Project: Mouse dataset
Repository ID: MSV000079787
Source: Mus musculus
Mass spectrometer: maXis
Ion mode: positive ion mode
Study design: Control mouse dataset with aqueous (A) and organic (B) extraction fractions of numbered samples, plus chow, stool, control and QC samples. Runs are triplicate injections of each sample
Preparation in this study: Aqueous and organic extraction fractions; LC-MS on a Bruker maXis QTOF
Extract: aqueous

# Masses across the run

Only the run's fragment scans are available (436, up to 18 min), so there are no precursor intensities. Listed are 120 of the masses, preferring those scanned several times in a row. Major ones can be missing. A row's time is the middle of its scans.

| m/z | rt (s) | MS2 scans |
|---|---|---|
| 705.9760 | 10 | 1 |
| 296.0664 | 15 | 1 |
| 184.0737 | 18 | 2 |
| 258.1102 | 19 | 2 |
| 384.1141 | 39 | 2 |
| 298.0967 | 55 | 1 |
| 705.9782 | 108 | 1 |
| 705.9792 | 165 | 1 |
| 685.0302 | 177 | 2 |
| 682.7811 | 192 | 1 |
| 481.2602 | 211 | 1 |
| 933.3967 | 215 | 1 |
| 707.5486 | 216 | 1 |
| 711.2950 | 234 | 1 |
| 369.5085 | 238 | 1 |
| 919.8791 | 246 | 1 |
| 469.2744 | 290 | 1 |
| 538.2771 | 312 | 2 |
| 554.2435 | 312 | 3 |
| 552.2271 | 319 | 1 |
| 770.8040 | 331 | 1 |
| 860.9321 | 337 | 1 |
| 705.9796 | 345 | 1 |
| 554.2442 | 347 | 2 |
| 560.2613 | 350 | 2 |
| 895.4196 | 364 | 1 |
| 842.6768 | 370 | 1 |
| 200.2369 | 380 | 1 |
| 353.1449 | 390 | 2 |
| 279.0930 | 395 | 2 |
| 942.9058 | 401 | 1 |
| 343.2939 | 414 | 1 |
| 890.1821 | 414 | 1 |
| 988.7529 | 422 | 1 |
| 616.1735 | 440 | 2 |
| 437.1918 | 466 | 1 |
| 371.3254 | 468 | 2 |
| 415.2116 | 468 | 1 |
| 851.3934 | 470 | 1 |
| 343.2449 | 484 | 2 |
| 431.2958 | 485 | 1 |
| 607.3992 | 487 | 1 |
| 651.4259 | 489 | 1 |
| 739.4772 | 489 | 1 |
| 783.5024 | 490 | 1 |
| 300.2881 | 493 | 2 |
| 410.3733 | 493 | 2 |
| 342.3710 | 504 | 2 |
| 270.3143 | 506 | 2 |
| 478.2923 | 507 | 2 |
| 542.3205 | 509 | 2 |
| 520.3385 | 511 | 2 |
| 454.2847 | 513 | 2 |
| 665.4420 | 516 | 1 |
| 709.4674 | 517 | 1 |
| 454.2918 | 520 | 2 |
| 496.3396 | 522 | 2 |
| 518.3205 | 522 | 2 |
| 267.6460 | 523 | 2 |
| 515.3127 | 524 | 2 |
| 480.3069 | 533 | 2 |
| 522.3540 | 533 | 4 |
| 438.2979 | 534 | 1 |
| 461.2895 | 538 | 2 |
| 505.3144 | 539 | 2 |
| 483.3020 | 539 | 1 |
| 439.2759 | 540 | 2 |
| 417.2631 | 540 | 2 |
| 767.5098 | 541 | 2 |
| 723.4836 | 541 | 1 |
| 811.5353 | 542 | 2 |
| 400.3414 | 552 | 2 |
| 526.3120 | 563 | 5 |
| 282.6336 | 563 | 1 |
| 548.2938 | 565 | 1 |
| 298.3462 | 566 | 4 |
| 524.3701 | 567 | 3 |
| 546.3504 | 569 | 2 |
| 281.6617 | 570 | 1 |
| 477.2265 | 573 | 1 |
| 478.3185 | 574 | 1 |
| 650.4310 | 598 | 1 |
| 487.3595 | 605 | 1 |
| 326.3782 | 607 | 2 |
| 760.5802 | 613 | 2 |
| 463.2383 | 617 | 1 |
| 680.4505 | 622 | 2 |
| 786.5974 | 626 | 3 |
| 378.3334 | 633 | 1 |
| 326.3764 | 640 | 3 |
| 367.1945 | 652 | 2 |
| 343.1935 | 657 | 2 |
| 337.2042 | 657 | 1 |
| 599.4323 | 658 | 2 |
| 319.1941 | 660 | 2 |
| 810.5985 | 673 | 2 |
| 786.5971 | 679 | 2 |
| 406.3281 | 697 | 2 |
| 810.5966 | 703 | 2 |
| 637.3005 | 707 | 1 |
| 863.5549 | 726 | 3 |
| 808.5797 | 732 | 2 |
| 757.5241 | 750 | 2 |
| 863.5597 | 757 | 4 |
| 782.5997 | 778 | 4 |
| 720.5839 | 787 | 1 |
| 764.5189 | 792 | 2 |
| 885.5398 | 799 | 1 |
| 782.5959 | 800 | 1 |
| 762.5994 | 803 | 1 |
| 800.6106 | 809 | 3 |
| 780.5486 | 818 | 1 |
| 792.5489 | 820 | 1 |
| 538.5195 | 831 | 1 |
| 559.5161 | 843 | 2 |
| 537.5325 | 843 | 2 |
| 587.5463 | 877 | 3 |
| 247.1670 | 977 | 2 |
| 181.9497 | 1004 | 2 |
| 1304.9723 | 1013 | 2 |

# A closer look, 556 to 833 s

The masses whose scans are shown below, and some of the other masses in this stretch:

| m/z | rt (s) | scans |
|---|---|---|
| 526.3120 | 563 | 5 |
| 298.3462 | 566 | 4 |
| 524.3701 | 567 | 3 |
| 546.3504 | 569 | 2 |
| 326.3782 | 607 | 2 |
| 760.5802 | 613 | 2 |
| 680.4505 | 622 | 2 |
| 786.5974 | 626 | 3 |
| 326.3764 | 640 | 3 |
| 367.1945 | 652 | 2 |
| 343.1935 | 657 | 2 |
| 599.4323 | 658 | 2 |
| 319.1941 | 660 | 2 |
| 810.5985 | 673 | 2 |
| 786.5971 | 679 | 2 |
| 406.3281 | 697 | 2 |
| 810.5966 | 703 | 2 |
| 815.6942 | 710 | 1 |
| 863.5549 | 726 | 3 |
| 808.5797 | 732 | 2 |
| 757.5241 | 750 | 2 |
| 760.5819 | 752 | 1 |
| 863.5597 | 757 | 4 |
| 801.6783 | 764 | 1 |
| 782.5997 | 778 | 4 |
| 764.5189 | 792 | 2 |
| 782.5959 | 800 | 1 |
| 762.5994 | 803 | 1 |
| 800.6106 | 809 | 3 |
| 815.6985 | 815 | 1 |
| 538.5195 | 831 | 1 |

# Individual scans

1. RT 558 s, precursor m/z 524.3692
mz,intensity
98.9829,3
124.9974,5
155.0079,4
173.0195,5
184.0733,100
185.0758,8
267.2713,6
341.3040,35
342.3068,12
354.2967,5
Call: Composition C26H55NO7P+; not identified further. Confidence 1.00. Likely class: Glycerophospholipids.
Fragment ions: m/z 354.2967 C21H40NO3+; m/z 341.3040 C21H41O3+ (loss of C5H14NO4P); m/z 184.0733 C5H15NO4P+; m/z 173.0195 C3H10O6P+

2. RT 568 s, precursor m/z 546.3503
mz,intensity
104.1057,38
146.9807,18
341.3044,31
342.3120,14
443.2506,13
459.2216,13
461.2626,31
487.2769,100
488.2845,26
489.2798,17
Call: Lipid LPC 18:0 (C26H54NO7P, [M+Na]+); chains and positions are not fixed. Confidence 0.93.
Fragment ions: m/z 487.2769 C23H45NaO7P+ (loss of C3H9N); m/z 461.2626 C21H43NaO7P+ (loss of C5H11N); m/z 443.2506 C21H41NaO6P+ (loss of C5H13NO); m/z 341.3044 C21H41O3+; m/z 146.9807 C2H5NaO4P+; m/z 104.1057 C5H14NO+

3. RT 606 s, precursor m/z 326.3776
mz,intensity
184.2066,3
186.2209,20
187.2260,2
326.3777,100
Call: Didecyl-dimethylammonium, CCCCCCCCCC[N+](C)(C)CCCCCCCCCC or a close isomer (C22H48N, [M]+). Confidence 0.96. Likely class: Organonitrogen compounds.
Fragment ions: m/z 326.3777 C22H48N+ precursor; m/z 186.2209 C12H28N+ (loss of C10H20); m/z 184.2066 C12H26N+ (loss of C10H22)

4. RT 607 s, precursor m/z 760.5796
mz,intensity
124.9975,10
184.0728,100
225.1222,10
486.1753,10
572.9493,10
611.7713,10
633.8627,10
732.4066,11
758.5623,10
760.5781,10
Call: PC 34:1, C42H82NO8P, [M+H]+; phosphatidylcholine by its class-specific fragments. Only the total of carbons and double bonds is known.
Fragment ions: m/z 760.5781 C42H83NO8P+ precursor; m/z 184.0728 C5H15NO4P+

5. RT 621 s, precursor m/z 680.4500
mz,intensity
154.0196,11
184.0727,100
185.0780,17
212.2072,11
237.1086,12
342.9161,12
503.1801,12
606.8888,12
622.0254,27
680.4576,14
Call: A weak lead: PS 28:0, C34H66NO10P, [M+H]+. Much of the strong signal is not assigned to this ion.

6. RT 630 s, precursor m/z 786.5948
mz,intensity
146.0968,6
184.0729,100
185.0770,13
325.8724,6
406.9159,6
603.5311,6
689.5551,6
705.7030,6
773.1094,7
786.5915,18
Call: Fragments are those of a phosphatidylcholine. Mass fits PC 36:2, C44H84NO8P, as [M+H]+.
Fragment ions: m/z 786.5915 C44H85NO8P+ precursor; m/z 603.5311 C39H71O4+ (loss of C5H14NO4P); m/z 184.0729 C5H15NO4P+; m/z 146.0968 C10H12N+

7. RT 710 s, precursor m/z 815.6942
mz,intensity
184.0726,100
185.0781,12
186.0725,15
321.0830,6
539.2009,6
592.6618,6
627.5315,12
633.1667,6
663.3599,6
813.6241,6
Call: sphingomyelin; SM 42:1;O2; C47H95N2O6P; [M+H]+.
Fragment ions: m/z 184.0726 C5H15NO4P+

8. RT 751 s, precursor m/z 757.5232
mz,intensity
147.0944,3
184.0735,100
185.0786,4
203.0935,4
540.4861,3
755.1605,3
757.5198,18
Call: Tentative composition C42H75N2NaO6P+. Confidence 0.51.

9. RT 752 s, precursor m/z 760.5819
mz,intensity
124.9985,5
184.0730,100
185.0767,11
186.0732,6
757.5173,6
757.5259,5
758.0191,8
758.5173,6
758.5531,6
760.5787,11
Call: phosphatidylcholine; PC 34:1; C42H82NO8P; [M+H]+.
Fragment ions: m/z 760.5787 C42H83NO8P+ precursor; m/z 184.0730 C5H15NO4P+; m/z 124.9985 C2H6O4P+

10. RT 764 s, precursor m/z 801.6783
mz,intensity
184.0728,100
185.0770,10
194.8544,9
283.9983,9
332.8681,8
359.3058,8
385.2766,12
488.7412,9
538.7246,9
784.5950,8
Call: A weak lead: SM 41:1;O2, C46H93N2O6P, [M+H]+. Confidence 0.58.
Fragment ions: m/z 184.0728 C5H15NO4P+

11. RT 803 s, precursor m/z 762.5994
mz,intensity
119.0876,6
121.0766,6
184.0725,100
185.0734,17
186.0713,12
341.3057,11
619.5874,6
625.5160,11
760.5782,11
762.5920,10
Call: Fragments are those of a phosphatidylcholine. Mass fits PC 34:0, C42H84NO8P, as [M+H]+. Only the total of carbons and double bonds is known.
Fragment ions: m/z 762.5920 C42H85NO8P+ precursor; m/z 341.3057 C21H41O3+; m/z 184.0725 C5H15NO4P+

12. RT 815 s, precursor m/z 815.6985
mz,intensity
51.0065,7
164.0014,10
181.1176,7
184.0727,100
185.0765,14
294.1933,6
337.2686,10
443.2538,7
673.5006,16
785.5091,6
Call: Fragments are those of a sphingomyelin. Mass fits SM 42:1;O2, C47H95N2O6P, as [M+H]+. Sum composition; the individual chains are not resolved.
Fragment ions: m/z 184.0727 C5H15NO4P+

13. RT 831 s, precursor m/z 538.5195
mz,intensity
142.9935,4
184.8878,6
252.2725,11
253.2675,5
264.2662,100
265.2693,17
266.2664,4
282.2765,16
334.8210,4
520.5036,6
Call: ceramide; Cer 18:1;O2/16:0; C34H67NO3; [M+H]+. Double-bond positions are not determined.
Fragment ions: m/z 520.5036 C34H66NO2+ (loss of H2O); m/z 282.2765 C18H36NO+; m/z 264.2662 C18H34N+

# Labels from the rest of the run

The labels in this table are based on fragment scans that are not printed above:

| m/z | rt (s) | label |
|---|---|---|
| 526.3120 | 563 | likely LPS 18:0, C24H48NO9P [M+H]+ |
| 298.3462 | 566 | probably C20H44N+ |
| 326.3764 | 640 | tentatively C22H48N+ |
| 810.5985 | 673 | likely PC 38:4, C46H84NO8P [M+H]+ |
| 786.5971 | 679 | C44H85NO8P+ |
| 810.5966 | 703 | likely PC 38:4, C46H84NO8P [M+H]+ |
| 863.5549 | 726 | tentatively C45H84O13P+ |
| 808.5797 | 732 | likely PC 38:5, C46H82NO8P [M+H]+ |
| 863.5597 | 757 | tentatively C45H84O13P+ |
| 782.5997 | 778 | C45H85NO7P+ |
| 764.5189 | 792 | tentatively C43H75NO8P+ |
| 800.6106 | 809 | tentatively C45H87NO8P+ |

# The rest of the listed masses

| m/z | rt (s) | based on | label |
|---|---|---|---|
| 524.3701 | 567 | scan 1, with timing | probably [M+H]+ of the molecule that gives 546.3504 (LPC 18:0) |
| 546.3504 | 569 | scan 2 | LPC 18:0, C26H54NO7P [M+Na]+ |
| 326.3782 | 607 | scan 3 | Didecyl-dimethylammonium or an isomer, C22H48N [M]+, usually a lab contaminant |
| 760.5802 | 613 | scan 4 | PC 34:1, C42H82NO8P [M+H]+ |
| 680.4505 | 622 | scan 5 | tentatively PS 28:0, C34H66NO10P [M+H]+ (the spectrum may be mixed) |
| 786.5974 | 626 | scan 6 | PC 36:2, C44H84NO8P [M+H]+ |
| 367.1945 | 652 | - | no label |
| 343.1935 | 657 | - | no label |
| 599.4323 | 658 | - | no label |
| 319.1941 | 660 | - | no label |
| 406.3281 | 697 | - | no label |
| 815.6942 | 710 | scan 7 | SM 42:1;O2, C47H95N2O6P [M+H]+ |
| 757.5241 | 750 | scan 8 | tentatively C42H75N2NaO6P+ |
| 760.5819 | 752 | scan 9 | PC 34:1, C42H82NO8P [M+H]+ |
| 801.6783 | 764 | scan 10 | tentatively SM 41:1;O2, C46H93N2O6P [M+H]+ |
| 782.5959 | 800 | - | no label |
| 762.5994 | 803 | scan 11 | PC 34:0, C42H84NO8P [M+H]+ |
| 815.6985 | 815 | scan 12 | SM 42:1;O2, C47H95N2O6P [M+H]+ |
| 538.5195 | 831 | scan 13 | Cer 18:1;O2/16:0, C34H67NO3 [M+H]+ |

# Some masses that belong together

- At 569 s, 2 masses probably come from one molecule, LPC 18:0 (C26H54NO7P): 546.3504 [M+Na]+ and 524.3701 [M+H]+.